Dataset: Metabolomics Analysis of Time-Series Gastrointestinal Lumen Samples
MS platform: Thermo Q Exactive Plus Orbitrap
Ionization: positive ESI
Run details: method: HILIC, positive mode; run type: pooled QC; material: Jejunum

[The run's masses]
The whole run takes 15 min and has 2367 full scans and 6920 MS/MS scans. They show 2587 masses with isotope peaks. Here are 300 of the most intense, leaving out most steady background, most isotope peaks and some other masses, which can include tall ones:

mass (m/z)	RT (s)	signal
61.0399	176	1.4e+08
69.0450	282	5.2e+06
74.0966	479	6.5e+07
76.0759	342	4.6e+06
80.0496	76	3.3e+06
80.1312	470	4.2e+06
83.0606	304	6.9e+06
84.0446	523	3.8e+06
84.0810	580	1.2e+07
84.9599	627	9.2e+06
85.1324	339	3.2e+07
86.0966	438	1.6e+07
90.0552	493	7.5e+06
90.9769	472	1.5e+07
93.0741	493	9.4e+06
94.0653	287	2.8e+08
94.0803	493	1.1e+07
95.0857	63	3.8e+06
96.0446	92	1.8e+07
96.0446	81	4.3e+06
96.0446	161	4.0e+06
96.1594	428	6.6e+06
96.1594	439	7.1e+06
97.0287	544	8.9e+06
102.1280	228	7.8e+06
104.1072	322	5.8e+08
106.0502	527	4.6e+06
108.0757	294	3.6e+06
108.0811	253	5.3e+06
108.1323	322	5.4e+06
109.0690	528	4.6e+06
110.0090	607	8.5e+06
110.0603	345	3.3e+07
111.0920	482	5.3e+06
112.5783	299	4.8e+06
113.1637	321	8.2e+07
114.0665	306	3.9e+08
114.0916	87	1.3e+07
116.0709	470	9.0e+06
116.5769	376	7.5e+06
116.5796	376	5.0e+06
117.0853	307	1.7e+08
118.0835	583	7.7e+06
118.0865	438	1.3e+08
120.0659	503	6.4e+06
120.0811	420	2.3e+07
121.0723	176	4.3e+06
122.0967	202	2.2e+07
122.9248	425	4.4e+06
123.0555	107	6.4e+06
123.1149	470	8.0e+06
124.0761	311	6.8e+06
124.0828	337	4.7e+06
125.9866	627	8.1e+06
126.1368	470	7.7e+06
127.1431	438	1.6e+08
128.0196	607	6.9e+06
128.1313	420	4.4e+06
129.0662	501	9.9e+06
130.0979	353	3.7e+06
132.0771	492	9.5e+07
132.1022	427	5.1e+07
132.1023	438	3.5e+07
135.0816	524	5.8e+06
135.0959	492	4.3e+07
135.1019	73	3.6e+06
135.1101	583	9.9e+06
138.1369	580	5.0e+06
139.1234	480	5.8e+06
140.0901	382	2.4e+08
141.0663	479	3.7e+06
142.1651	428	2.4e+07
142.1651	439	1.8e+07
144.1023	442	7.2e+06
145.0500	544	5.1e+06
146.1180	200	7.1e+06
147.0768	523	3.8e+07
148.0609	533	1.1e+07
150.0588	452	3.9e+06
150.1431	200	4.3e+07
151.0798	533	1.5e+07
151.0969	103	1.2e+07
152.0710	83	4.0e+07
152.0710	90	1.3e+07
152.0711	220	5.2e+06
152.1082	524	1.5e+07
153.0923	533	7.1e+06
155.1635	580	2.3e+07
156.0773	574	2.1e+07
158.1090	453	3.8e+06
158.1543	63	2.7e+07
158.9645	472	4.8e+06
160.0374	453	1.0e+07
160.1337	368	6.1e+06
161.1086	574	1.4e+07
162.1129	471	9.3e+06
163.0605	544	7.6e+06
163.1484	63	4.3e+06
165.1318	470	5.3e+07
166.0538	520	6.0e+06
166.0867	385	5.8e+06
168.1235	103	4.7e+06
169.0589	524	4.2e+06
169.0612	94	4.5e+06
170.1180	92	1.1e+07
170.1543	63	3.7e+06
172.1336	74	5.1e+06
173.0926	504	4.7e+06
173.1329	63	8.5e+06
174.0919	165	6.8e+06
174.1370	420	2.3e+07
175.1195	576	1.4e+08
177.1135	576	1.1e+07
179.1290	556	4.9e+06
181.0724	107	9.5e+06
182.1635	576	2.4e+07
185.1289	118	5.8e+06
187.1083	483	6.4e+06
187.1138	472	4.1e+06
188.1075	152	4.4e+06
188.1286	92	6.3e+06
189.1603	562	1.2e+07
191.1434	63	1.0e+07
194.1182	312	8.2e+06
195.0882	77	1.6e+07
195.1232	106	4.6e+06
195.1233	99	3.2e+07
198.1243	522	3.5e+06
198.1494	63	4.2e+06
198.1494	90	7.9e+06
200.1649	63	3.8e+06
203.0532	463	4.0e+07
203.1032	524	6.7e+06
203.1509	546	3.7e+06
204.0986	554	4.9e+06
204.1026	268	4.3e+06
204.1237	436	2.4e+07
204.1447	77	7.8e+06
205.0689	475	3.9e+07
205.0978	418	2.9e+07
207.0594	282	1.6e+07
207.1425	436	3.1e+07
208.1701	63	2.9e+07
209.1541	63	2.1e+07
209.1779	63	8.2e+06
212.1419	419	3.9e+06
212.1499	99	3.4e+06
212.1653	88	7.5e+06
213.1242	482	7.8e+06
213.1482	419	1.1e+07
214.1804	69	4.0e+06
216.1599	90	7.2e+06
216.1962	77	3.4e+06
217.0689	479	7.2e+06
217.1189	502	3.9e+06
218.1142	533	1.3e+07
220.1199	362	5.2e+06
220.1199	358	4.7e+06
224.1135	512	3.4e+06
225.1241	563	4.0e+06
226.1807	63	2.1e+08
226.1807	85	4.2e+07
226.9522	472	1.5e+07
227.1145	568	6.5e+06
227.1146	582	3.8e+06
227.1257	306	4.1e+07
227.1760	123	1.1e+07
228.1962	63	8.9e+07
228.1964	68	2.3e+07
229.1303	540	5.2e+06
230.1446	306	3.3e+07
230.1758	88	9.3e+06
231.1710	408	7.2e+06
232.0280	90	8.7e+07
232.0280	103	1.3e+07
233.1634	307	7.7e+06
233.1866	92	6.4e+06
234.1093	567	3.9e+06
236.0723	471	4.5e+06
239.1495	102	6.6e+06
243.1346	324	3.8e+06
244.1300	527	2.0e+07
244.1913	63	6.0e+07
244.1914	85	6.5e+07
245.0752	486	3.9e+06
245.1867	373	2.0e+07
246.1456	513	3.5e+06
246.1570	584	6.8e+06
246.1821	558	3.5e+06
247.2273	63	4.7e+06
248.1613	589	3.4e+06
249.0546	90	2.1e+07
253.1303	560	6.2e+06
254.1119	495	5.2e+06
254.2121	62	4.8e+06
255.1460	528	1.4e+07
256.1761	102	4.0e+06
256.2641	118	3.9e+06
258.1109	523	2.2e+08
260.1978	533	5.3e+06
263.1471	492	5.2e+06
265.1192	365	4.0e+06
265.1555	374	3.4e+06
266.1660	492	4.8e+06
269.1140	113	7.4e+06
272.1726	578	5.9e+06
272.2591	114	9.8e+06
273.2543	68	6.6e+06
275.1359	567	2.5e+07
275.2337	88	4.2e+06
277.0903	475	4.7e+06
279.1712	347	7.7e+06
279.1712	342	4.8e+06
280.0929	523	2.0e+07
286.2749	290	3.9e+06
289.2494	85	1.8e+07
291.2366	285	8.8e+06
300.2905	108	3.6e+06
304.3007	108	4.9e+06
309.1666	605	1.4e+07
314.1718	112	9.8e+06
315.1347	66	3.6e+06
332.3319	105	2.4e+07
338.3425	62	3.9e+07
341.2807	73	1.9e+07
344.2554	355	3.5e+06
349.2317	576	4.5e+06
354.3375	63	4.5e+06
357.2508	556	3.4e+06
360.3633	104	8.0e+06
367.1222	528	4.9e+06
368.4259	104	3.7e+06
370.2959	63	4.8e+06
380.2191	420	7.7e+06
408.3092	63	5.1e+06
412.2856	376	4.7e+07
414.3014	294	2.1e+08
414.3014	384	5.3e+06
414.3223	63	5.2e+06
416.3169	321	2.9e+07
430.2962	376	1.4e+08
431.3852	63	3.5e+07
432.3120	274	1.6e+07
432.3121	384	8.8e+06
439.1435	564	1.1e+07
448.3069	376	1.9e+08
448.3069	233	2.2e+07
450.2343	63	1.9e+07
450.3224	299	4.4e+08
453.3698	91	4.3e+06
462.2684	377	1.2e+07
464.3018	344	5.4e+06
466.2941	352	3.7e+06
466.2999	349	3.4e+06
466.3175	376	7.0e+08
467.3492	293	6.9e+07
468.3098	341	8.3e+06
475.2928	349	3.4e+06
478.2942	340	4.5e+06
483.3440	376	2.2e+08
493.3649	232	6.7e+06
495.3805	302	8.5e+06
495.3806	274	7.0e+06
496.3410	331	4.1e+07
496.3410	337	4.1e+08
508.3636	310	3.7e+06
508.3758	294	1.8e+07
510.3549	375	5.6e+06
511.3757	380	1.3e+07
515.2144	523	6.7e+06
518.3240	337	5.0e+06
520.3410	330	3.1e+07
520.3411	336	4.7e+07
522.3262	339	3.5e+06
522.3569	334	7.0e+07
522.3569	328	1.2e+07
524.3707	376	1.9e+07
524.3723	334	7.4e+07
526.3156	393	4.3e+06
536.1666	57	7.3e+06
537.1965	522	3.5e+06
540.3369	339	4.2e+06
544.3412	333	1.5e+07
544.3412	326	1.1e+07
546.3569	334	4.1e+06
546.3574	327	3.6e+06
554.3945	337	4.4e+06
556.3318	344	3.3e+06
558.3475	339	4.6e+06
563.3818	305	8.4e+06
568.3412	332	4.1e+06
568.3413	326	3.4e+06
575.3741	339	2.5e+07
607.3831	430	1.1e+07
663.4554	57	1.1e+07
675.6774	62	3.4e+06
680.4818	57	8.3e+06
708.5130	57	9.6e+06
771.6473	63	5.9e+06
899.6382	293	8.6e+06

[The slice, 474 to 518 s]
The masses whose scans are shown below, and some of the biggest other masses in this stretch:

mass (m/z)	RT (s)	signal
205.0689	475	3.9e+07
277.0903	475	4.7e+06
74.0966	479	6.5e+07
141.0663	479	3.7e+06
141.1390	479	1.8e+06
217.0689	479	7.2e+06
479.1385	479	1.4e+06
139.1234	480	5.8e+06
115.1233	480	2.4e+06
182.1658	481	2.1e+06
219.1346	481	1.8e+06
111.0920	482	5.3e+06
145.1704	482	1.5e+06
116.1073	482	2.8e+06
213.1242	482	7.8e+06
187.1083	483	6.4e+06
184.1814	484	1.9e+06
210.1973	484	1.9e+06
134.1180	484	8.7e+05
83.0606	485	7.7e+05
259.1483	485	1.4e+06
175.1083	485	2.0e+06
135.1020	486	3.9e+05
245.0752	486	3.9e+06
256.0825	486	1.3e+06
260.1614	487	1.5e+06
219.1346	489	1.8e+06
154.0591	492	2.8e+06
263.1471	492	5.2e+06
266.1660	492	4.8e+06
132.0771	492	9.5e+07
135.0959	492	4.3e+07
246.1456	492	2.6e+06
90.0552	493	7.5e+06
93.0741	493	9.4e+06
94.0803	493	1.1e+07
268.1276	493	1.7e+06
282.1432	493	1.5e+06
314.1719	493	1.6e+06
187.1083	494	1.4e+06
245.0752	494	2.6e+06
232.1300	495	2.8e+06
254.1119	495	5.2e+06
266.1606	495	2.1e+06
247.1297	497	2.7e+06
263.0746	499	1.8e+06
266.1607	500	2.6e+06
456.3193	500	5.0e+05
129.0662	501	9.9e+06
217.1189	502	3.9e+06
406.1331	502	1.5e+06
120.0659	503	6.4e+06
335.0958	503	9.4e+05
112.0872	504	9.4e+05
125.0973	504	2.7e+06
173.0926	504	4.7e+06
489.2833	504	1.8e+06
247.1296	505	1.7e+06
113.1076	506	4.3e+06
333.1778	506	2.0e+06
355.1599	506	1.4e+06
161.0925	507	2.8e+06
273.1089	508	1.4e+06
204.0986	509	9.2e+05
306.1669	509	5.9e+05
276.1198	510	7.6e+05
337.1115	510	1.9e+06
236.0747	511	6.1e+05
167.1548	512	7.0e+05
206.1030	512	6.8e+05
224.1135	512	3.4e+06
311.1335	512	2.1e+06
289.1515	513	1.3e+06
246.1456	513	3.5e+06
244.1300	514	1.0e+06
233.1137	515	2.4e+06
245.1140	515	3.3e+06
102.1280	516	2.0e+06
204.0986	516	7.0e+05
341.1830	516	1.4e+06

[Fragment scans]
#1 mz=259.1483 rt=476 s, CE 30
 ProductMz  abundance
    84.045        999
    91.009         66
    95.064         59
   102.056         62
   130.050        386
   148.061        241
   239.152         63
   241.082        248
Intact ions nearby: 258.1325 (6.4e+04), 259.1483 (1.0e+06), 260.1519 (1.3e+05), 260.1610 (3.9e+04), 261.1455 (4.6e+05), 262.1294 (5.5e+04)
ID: Low-mass fragments fit 102.056 C4H8NO2+, 84.045 C4H6NO+.

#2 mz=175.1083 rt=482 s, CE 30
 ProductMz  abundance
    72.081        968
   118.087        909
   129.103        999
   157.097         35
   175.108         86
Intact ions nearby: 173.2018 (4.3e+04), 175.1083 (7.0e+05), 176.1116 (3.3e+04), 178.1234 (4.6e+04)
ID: [M+H]+ of C7H14N2O3; probably Gly-Val, CC(C)C(NC(=O)CN)C(=O)O or a near isomer. (p = 0.81). Likely class: Carboxylic acids and derivatives.
Peak formulas, by exact mass: 175.108 precursor; 129.103 C6H13N2O+; 118.087 C5H12NO2+; 72.081 C4H10N+

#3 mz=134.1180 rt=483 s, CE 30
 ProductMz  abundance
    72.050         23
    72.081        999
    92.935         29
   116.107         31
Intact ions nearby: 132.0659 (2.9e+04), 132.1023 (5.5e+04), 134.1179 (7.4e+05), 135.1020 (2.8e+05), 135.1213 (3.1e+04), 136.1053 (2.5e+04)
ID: C6H16NO2+; most likely C6H15NO2 as [M+H]+. No structure assigned. (p = 0.86).
Peak formulas, by exact mass: 72.081 C4H10N+

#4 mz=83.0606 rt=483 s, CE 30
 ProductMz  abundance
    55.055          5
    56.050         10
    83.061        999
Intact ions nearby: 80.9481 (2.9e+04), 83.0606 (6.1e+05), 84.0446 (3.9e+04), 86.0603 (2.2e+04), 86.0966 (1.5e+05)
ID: C4H7N2+; most likely C4H6N2 as [M+H]+. No structure assigned. (p = 0.93).
Possible structures for C4H6N2 [M+H]+ (probability): Fomepizole, Cc1cn[nH]c1 (0.35); 4-methylimidazole, Cc1cnc[nH]1 (0.05); N-methylpyrazole, Cn1cccn1 (0.04); 5-methyl-1H-pyrazole, Cc1ccn[nH]1 (0.03); 1-Methylimidazole, Cn1ccnc1 (0.03); other (0.50)
Peak formulas, by exact mass: 83.061 precursor; 56.050 C3H6N+

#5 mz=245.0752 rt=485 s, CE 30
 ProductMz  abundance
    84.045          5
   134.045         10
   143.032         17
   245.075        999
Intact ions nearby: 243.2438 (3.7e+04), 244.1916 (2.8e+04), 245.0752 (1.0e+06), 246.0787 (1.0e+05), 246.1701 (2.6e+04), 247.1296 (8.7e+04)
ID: Composition C7H14N2NaO6+; not identified further. This scan alone may not settle the call. (p = 0.97).
Possible structures for C7H14N2O6 [M+Na]+ (probability): Antibiotic SF 1933, NC(=O)NC(C=O)C(O)C(O)C(O)CO (0.11); [(2S,3R,4R,5R)-2,3,4,5,6-pentahydroxyhexylidene]urea, NC(=O)N=CC(O)C(O)C(O)C(O)CO (0.03); other (0.86)
Peak formulas, by exact mass: 245.075 precursor; 143.032 C4H8NaO4+; 134.045 C4H8NO4+; 84.045 C4H6NO+

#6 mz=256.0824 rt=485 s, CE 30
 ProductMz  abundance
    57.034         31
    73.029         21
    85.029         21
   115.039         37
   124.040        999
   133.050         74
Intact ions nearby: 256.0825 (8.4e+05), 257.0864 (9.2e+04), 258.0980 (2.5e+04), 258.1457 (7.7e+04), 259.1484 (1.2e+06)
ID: [M]+ of C11H14NO6, probably ribosylnicotinic acid, O=C([O-])c1ccc[n+](C2OC(CO)C(O)C2O)c1. (p = 0.83). Likely class: Organooxygen compounds.
Possible structures for C11H13NO6 [M]+ (probability): ribosylnicotinic acid, O=C([O-])c1ccc[n+](C2OC(CO)C(O)C2O)c1 (0.83); other (0.17)
Peak formulas, by exact mass: 133.050 C5H9O4+; 124.040 C6H6NO2+

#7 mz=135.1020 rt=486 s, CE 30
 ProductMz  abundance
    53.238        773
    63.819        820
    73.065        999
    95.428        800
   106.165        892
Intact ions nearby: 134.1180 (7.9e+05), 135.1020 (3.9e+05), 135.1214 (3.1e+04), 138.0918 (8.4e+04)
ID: Ion formula probably C6H15O3+. This scan alone may not settle the call. Much of the strong signal is not assigned to this ion.

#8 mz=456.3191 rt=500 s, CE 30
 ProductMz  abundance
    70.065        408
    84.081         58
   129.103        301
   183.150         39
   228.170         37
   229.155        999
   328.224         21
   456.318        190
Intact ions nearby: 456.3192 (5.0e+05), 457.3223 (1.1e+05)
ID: Composition C22H42N5O5+; not identified further. (p = 0.99). Likely class: Carboxylic acids and derivatives.
Peak formulas, by exact mass: 456.318 precursor; 229.155 C11H21N2O3+; 129.103 C6H13N2O+; 84.081 C5H10N+; 70.065 C4H8N+

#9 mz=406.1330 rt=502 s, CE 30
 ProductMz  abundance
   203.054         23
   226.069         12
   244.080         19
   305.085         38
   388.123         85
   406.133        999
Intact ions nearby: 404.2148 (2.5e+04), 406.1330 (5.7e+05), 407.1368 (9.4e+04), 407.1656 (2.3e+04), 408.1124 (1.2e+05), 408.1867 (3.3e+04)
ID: Neutral formula C14H25NO11 ([M+Na]+); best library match Gal.beta.1-4GlcNAc, SMILES CC(=O)NC1C(O)OC(CO)C(OC2OC(CO)C(O)C(O)C2O)C1O. Stereochemistry is not determined. Compound class: Organic oxygen compounds / Organooxygen compounds.
Peak formulas, by exact mass: 406.133 precursor; 388.123 C14H23NNaO10+; 305.085 C10H18NaO9+; 244.080 C8H15NNaO6+; 226.069 C8H13NNaO5+; 203.054 C6H12NaO6+

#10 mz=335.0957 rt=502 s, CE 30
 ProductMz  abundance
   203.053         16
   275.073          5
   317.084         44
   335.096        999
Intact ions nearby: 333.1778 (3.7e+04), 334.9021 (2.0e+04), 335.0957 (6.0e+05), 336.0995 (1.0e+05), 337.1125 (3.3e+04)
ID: C11H20NaO10+; most likely C11H20O10 as [M+Na]+. No structure assigned. (p = 0.95).
Possible structures for C11H20O10 [M+Na]+ (probability): Gaxilose, O=CC(O)C(O)C(CO)OC1OC(CO)C(O)C(O)C1O (0.26); Galactose-beta-1,4-xylose, OCC1OC(OC2COC(O)C(O)C2O)C(O)C(O)C1O (0.10); O=CC(O)C(O)C(O)COC1OC(CO)C(O)C(O)C1O (0.06); 2-O-b-Galactopyranosyl-xylose, OCC1OC(OC2C(O)OCC(O)C2O)C(O)C(O)C1O (0.05); beta-Gal-(1->3)-Ara, OCC1OC(OC2C(O)COC(O)C2O)C(O)C(O)C1O (0.05); other (0.48)
Peak formulas, by exact mass: 335.096 precursor; 317.084 C11H18NaO9+; 203.053 C6H12NaO6+

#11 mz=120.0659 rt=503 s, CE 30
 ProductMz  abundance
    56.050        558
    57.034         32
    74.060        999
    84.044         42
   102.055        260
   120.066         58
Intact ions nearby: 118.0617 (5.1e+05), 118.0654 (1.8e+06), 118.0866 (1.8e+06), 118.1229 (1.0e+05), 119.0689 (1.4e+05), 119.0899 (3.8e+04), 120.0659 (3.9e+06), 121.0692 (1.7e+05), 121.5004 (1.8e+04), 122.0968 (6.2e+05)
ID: C4H10NO3+; most likely C4H9NO3 as [M+H]+. No structure assigned. (p = 1.00). Likely class: Carboxylic acids and derivatives.
Possible structures for C4H9NO3 [M+H]+ (probability): threonine, CC(O)C(N)C(=O)O (0.16); other (0.84)
Peak formulas, by exact mass: 120.066 precursor; 102.055 C4H8NO2+; 84.044 C4H6NO+; 74.060 C3H8NO+; 56.050 C3H6N+

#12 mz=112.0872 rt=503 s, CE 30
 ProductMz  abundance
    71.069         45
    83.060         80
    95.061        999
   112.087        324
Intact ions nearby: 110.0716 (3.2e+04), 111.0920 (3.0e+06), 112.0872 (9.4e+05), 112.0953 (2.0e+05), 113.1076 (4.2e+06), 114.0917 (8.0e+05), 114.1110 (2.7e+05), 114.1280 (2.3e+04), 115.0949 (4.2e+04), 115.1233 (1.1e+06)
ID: [M+H]+ of C5H9N3: Histamine, NCCc1c[nH]cn1. (p = 0.97). Likely class: Organonitrogen compounds.
Possible structures for C5H9N3 [M+H]+ (probability): Histamine, NCCc1c[nH]cn1 (0.97); other (0.03)
Peak formulas, by exact mass: 112.087 precursor; 95.061 C5H7N2+; 83.060 C4H7N2+

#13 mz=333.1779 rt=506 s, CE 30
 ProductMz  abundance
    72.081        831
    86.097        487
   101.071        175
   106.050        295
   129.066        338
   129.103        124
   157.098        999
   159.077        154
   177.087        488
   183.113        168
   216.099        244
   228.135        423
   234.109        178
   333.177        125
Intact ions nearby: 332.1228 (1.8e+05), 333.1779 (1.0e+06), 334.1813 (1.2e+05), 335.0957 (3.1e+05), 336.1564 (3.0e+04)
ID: C13H25N4O6+; most likely C13H24N4O6 as [M+H]+. No structure assigned. (p = 1.00). Likely class: Polypeptides.
Possible structures for C13H24N4O6 [M+H]+ (probability): CC(NC(=O)CNC(=O)C(N)C(C)C)C(=O)NC(CO)C(=O)O (in silico) (0.22); other (0.78)
Peak formulas, by exact mass: 333.177 precursor; 234.109 C8H16N3O5+; 228.135 C10H18N3O3+; 216.099 C8H14N3O4+; 183.113 C9H15N2O2+; 177.087 C6H13N2O4+; 159.077 C6H11N2O3+; 157.098 C7H13N2O2+; 129.103 C6H13N2O+; 129.066 C5H9N2O2+; 106.050 C3H8NO3+; 101.071 C4H9N2O+; 86.097 C5H12N+; 72.081 C4H10N+

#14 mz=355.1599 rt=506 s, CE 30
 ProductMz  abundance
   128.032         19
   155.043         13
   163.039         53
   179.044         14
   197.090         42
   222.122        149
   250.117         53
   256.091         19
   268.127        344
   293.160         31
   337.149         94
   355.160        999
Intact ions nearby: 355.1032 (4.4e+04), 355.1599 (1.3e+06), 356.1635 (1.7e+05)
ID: Comes out with scan 13, and together they fit one molecule, C13H24N4O6, as [M+H]+ there and [M+Na]+ here. The ion is then C13H24N4NaO6+.
Possible structures for C13H24N4O6 [M+Na]+ (probability): CC(NC(=O)CNC(=O)C(N)C(C)C)C(=O)NC(CO)C(=O)O (in silico) (0.13); other (0.87)
Peak formulas, by exact mass: 355.160 precursor; 337.149 C13H22N4NaO5+; 293.160 C12H22N4NaO3+; 268.127 C10H19N3NaO4+; 256.091 C8H15N3NaO5+; 250.117 C10H17N3NaO3+; 222.122 C9H17N3NaO2+; 197.090 C7H14N2NaO3+; 163.039 C9H7O3+; 128.032 C3H7NNaO3+

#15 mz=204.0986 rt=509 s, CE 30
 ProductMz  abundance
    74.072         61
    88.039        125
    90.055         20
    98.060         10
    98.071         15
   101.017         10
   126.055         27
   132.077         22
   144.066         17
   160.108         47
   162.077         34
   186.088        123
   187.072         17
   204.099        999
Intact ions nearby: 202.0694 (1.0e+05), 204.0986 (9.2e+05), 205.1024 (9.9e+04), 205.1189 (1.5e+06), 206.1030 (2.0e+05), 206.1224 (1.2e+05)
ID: C7H14N3O4+; most likely C7H13N3O4 as [M+H]+. No structure assigned. (p = 0.82). Likely class: Carboxylic acids and derivatives.
Possible structures for C7H13N3O4 [M+H]+ (probability): CN(C(=N)N)C(CCC(=O)O)C(=O)O (in silico) (0.18); other (0.82)
Peak formulas, by exact mass: 204.099 precursor; 187.072 C7H11N2O4+; 186.088 C7H12N3O3+; 162.077 C6H12NO4+; 160.108 C6H14N3O2+; 144.066 C6H10NO3+; 132.077 C4H10N3O2+; 126.055 C6H8NO2+; 98.071 C4H8N3+; 98.060 C5H8NO+; 90.055 C3H8NO2+; 88.039 C3H6NO2+

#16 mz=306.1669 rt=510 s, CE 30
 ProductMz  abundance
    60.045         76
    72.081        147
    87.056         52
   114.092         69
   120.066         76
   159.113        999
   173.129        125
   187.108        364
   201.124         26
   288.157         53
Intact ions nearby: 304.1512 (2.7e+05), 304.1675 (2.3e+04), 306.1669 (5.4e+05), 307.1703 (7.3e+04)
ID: C12H24N3O6+; most likely C12H23N3O6 as [M+H]+. No structure assigned. (p = 1.00). Likely class: Carboxylic acids and derivatives.
Possible structures for C12H23N3O6 [M+H]+ (probability): Ser-Val-Thr, CC(C)C(NC(=O)C(N)CO)C(=O)NC(C(=O)O)C(C)O (0.25); other (0.75)
Peak formulas, by exact mass: 288.157 C12H22N3O5+; 187.108 C8H15N2O3+; 173.129 C8H17N2O2+; 159.113 C7H15N2O2+; 120.066 C4H10NO3+; 114.092 C6H12NO+; 87.056 C3H7N2O+; 72.081 C4H10N+; 60.045 C2H6NO+

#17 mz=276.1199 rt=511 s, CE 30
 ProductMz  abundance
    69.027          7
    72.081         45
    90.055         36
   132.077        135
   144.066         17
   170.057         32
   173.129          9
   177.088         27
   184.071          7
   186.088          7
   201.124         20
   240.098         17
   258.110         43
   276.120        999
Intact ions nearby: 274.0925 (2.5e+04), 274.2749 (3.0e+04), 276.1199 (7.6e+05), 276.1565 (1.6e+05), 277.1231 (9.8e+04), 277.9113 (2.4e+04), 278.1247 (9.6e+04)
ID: Composition C10H18N3O6+; not identified further. (p = 0.93).
Peak formulas, by exact mass: 276.120 precursor; 240.098 C10H14N3O4+; 201.124 C9H17N2O3+; 186.088 C7H12N3O3+; 184.071 C7H10N3O3+; 177.088 C6H13N2O4+; 173.129 C8H17N2O2+; 170.057 C6H8N3O3+; 144.066 C6H10NO3+; 132.077 C4H10N3O2+; 90.055 C3H8NO2+; 72.081 C4H10N+

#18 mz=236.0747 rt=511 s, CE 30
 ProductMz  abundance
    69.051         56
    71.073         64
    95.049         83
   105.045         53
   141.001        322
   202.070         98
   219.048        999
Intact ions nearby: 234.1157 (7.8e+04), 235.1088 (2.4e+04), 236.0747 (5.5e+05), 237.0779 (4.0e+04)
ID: [M+NH4]+ of C12H10O2S: Diphenylsulfone, O=S(=O)(c1ccccc1)c1ccccc1. (p = 0.94). Likely class: Benzene and substituted derivatives.
Possible structures for C12H10O2S [M+NH4]+ (probability): Diphenylsulfone, O=S(=O)(c1ccccc1)c1ccccc1 (0.94); other (0.06)
Peak formulas, by exact mass: 219.048 C12H11O2S+; 141.001 C6H5O2S+; 95.049 C6H7O+

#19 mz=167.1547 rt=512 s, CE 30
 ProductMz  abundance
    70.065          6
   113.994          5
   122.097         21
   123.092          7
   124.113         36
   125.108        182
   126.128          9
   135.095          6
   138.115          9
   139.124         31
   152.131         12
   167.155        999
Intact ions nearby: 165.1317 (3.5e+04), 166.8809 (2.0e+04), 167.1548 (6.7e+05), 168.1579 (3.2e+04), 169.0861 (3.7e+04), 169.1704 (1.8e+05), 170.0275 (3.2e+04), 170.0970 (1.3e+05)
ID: Composition C10H19N2+; not identified further. (p = 1.00).
Peak formulas, by exact mass: 167.155 precursor; 139.124 C8H15N2+; 126.128 C8H16N+; 125.108 C7H13N2+; 124.113 C8H14N+; 123.092 C7H11N2+; 122.097 C8H12N+

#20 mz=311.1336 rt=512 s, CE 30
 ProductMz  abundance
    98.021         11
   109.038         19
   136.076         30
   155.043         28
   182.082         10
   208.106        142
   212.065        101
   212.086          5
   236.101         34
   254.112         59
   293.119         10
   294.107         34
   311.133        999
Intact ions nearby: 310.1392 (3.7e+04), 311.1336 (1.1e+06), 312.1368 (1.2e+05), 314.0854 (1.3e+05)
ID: C11H20N4NaO5+; most likely C11H20N4O5 as [M+Na]+. No structure assigned. (p = 1.00).
Possible structures for C11H20N4O5 [M+Na]+ (probability): Val-Asn-Gly, CC(C)C(N)C(=O)NC(CC(N)=O)C(=O)NCC(=O)O (0.35); other (0.65)
Peak formulas, by exact mass: 311.133 precursor; 294.107 C11H17N3NaO5+; 254.112 C9H17N3NaO4+; 236.101 C9H15N3NaO3+; 212.065 C6H11N3NaO4+; 208.106 C8H15N3NaO2+; 182.082 C9H12NO3+; 155.043 C4H8N2NaO3+; 136.076 C8H10NO+; 109.038 C3H6N2NaO+; 98.021 C2H5NNaO2+

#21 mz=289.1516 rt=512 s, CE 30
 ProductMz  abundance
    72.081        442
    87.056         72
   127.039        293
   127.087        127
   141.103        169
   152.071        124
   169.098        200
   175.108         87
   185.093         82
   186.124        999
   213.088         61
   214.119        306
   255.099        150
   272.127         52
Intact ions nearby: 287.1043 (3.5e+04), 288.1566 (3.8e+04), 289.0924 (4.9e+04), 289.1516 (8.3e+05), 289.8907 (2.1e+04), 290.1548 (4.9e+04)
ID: Elutes with scan 20, and the two masses fit one molecule, C11H20N4O5, as [M+Na]+ there and [M+H]+ here. The ion is then C11H21N4O5+.
Possible structures for C11H20N4O5 [M+H]+ (probability): Asn-Val-Gly, CC(C)C(NC(=O)C(N)CC(N)=O)C(=O)NCC(=O)O (0.18); other (0.82)
Peak formulas, by exact mass: 214.119 C9H16N3O3+; 213.088 C9H13N2O4+; 186.124 C8H16N3O2+; 185.093 C8H13N2O3+; 175.108 C7H15N2O3+; 169.098 C8H13N2O2+; 152.071 C8H10NO2+; 141.103 C7H13N2O+; 127.087 C6H11N2O+; 127.039 C6H7O3+; 87.056 C3H7N2O+; 72.081 C4H10N+

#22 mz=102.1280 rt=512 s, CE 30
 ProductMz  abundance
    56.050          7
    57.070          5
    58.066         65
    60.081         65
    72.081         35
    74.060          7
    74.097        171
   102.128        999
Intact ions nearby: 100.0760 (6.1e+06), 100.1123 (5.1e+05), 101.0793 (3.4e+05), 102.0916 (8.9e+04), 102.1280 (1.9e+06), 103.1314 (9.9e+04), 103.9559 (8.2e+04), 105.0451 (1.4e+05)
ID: Composition C6H16N+; not identified further. (p = 1.00). Likely class: Organonitrogen compounds.
Peak formulas, by exact mass: 102.128 precursor; 74.097 C4H12N+; 72.081 C4H10N+; 60.081 C3H10N+; 58.066 C3H8N+

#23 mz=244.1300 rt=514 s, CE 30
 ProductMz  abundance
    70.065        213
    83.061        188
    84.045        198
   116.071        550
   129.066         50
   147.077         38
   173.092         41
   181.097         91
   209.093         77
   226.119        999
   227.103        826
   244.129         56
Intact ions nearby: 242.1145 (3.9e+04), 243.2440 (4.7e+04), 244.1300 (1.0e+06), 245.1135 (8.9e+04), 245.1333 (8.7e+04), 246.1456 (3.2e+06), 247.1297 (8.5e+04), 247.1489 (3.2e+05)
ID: Composition C10H18N3O4+; not identified further. (p = 1.00). Likely class: Carboxylic acids and derivatives.
Peak formulas, by exact mass: 244.129 precursor; 227.103 C10H15N2O4+; 226.119 C10H16N3O3+; 209.093 C10H13N2O3+; 181.097 C9H13N2O2+; 173.092 C7H13N2O3+; 129.066 C5H9N2O2+; 116.071 C5H10NO2+; 84.045 C4H6NO+; 83.061 C4H7N2+; 70.065 C4H8N+

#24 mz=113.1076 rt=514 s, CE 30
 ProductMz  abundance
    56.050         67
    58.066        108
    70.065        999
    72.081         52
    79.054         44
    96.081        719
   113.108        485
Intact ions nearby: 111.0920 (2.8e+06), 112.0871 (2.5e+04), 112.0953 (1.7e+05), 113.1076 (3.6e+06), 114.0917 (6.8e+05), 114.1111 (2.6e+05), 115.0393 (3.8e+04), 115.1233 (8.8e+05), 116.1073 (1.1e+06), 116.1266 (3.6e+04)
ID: Composition C6H13N2+; not identified further. (p = 1.00).
Peak formulas, by exact mass: 113.108 precursor; 96.081 C6H10N+; 72.081 C4H10N+; 70.065 C4H8N+; 58.066 C3H8N+; 56.050 C3H6N+

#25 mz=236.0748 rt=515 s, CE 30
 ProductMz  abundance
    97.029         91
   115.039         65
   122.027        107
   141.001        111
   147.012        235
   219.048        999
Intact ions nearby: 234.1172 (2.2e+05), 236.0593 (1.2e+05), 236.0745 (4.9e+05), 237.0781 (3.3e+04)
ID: [M+NH4]+ of C12H10O2S: Diphenylsulfone, O=S(=O)(c1ccccc1)c1ccccc1. (p = 0.92).
Possible structures for C12H10O2S [M+NH4]+ (probability): Diphenylsulfone, O=S(=O)(c1ccccc1)c1ccccc1 (0.92); other (0.08)
Peak formulas, by exact mass: 219.048 C12H11O2S+; 141.001 C6H5O2S+; 97.029 C5H5O2+

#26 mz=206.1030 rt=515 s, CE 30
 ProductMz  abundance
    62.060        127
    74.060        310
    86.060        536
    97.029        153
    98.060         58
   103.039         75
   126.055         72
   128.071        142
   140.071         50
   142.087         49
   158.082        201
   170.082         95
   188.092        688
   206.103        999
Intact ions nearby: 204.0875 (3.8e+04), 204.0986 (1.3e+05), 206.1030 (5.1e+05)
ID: Composition C8H16NO5+; not identified further. (p = 0.99). Likely class: Organooxygen compounds.
Peak formulas, by exact mass: 206.103 precursor; 188.092 C8H14NO4+; 170.082 C8H12NO3+; 158.082 C7H12NO3+; 142.087 C7H12NO2+; 140.071 C7H10NO2+; 128.071 C6H10NO2+; 126.055 C6H8NO2+; 103.039 C4H7O3+; 98.060 C5H8NO+; 97.029 C5H5O2+; 86.060 C4H8NO+; 74.060 C3H8NO+; 62.060 C2H8NO+

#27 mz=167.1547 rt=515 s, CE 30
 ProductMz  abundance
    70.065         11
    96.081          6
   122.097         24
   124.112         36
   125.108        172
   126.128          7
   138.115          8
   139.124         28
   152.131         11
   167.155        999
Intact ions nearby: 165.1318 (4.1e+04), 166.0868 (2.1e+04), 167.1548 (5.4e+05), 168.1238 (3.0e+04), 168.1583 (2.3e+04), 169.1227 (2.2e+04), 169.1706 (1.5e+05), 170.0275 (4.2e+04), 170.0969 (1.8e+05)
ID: Composition C10H19N2+; not identified further. (p = 1.00).
Peak formulas, by exact mass: 167.155 precursor; 139.124 C8H15N2+; 126.128 C8H16N+; 125.108 C7H13N2+; 124.112 C8H14N+; 122.097 C8H12N+; 70.065 C4H8N+

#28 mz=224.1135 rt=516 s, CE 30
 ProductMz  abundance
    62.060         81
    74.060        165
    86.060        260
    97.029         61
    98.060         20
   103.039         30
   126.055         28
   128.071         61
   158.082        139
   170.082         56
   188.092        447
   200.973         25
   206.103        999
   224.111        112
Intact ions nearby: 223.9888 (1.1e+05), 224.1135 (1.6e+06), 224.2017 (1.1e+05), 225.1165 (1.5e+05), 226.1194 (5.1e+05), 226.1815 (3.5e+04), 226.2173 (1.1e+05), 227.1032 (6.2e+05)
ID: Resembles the [M+H]+ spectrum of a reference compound (CC(NC(C=O)C(O)C(O)C(O)CO)C(O)O, m/z 254.1234); the precursor differs by -CH2O. Likely C8H17NO6, observed as [M+H]+. Treat the relationship as a lead only.
Peak formulas, by exact mass: 224.111 precursor; 206.103 C8H16NO5+; 188.092 C8H14NO4+; 170.082 C8H12NO3+; 158.082 C7H12NO3+; 128.071 C6H10NO2+; 126.055 C6H8NO2+; 103.039 C4H7O3+; 98.060 C5H8NO+; 97.029 C5H5O2+; 86.060 C4H8NO+; 74.060 C3H8NO+; 62.060 C2H8NO+

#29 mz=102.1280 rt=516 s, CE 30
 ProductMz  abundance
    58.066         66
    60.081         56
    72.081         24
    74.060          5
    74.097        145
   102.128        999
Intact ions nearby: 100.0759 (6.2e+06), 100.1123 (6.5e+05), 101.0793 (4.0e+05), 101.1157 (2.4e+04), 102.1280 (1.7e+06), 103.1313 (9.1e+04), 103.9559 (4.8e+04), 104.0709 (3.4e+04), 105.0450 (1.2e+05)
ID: C6H16N+; most likely C6H15N as [M+H]+. No structure assigned. (p = 0.96). Likely class: Organonitrogen compounds.
Possible structures for C6H15N [M+H]+ (probability): Dipropylamine, CCCNCCC (0.39); Triethylamine, CCN(CC)CC (0.07); other (0.54)
Peak formulas, by exact mass: 102.128 precursor; 74.097 C4H12N+; 72.081 C4H10N+; 60.081 C3H10N+; 58.066 C3H8N+

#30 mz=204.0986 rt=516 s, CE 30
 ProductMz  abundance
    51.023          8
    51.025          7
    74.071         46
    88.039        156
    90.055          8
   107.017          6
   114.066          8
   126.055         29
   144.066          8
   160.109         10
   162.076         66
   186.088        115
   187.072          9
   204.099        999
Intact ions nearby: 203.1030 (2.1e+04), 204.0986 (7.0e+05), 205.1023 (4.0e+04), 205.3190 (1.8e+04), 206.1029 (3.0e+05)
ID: C7H14N3O4+; most likely C7H13N3O4 as [M+H]+. No structure assigned. (p = 0.82). Likely class: Carboxylic acids and derivatives.
Possible structures for C7H13N3O4 [M+H]+ (probability): CN(C(=N)N)C(CCC(=O)O)C(=O)O (in silico) (0.18); other (0.82)
Peak formulas, by exact mass: 204.099 precursor; 187.072 C7H11N2O4+; 186.088 C7H12N3O3+; 162.076 C6H12NO4+; 160.109 C6H14N3O2+; 144.066 C6H10NO3+; 126.055 C6H8NO2+; 114.066 C4H8N3O+; 90.055 C3H8NO2+; 88.039 C3H6NO2+; 51.023 C4H3+

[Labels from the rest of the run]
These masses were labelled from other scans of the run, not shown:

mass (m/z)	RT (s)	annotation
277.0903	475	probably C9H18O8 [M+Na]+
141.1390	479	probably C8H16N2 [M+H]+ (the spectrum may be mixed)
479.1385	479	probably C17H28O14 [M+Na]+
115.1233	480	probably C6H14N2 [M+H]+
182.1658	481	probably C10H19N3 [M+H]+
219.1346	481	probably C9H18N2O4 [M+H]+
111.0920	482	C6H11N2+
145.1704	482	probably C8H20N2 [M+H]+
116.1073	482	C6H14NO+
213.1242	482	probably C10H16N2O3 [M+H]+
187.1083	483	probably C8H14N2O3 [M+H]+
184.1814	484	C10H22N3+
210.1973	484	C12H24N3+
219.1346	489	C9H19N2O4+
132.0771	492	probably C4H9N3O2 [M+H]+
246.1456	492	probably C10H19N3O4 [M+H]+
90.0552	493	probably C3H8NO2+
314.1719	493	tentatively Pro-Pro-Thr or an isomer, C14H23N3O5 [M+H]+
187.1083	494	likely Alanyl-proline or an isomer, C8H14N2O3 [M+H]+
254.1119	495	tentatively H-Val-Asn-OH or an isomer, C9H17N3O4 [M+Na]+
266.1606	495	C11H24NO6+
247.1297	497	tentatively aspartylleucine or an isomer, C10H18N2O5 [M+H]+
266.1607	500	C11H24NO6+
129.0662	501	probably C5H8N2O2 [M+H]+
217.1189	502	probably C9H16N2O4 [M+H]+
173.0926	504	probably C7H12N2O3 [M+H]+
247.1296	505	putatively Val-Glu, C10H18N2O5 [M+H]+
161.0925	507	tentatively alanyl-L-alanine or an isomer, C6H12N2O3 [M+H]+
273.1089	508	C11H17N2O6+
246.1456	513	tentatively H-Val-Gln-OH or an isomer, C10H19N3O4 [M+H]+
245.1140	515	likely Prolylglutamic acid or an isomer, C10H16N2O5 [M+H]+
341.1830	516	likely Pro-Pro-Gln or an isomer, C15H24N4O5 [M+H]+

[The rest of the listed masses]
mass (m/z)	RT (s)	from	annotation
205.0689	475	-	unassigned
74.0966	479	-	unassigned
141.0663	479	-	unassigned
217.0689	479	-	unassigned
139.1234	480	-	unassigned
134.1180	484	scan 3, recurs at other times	probably C6H15NO2 [M+H]+ (perhaps background, or a peak's tail)
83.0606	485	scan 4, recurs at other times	probably C4H6N2 [M+H]+ (perhaps background, or a peak's tail)
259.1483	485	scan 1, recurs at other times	unassigned (perhaps background, or a peak's tail)
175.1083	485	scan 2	likely Gly-Val or an isomer, C7H14N2O3 [M+H]+
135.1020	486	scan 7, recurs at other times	tentatively C6H15O3+ (the spectrum may be mixed) (perhaps background, or a peak's tail)
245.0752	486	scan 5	probably C7H14N2NaO6+
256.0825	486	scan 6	likely ribosylnicotinic acid, C11H14NO6 [M]+
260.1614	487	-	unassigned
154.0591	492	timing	probably [M+Na]+ of the molecule that gives 132.0771 (C4H9N3O2)
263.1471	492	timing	probably [2M+H]+ of the molecule that gives 132.0771 (C4H9N3O2)
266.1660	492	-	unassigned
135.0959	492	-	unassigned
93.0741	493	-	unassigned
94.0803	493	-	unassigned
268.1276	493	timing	probably [M+Na]+ of the molecule that gives 246.1456 (C10H19N3O4)
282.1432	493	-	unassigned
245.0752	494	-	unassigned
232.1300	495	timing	probably [M+H]+ of the molecule that gives 254.1119 (tentatively H-Val-Asn-OH or an isomer)
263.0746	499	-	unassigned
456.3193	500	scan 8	C22H42N5O5+
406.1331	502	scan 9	putatively Gal.beta.1-4GlcNAc or an isomer, C14H25NO11 [M+Na]+
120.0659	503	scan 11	probably C4H9NO3 [M+H]+
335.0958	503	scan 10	probably C11H20O10 [M+Na]+
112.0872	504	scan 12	Histamine, C5H9N3 [M+H]+
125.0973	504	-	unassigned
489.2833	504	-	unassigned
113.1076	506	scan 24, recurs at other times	C6H13N2+ (perhaps background, or a peak's tail)
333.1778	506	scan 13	probably C13H24N4O6 [M+H]+
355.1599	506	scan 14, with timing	probably [M+Na]+ of the molecule that gives 333.1778 (C13H24N4O6)
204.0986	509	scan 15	probably C7H13N3O4 [M+H]+
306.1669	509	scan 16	probably C12H23N3O6 [M+H]+
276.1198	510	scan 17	C10H18N3O6+
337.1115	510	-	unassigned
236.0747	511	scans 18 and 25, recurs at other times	Diphenylsulfone, C12H10O2S [M+NH4]+, usually a lab contaminant (perhaps background, or a peak's tail)
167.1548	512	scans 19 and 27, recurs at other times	C10H19N2+ (perhaps background, or a peak's tail)
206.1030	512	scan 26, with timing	probably [M+H-H2O]+ of the molecule that gives 224.1135 (C8H17NO6)
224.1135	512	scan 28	probably C8H17NO6 [M+H]+
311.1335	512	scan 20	probably C11H20N4O5 [M+Na]+
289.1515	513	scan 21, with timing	probably [M+H]+ of the molecule that gives 311.1335 (C11H20N4O5)
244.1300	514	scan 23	C10H18N3O4+
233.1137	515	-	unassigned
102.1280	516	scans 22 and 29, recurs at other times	probably C6H15N [M+H]+ (perhaps background, or a peak's tail)
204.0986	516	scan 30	probably C7H13N3O4 [M+H]+

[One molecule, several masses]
- At 492 s, 3 masses probably come from one molecule, C4H9N3O2: 132.0771 [M+H]+, 154.0591 [M+Na]+ and 263.1471 [2M+H]+.
- At 492 s, 2 masses probably come from one molecule, C10H19N3O4: 246.1456 [M+H]+ and 268.1276 [M+Na]+.
- At 495 s, 2 masses probably come from one molecule, tentatively H-Val-Asn-OH or an isomer (C9H17N3O4): 254.1119 [M+Na]+ and 232.1300 [M+H]+.
- At 506 s, 2 masses probably come from one molecule, C13H24N4O6: 333.1778 [M+H]+ and 355.1599 [M+Na]+.
- At 512 s, 2 masses probably come from one molecule, C8H17NO6: 224.1135 [M+H]+ and 206.1030 [M+H-H2O]+.
- At 512 s, 2 masses probably come from one molecule, C11H20N4O5: 311.1335 [M+Na]+ and 289.1515 [M+H]+.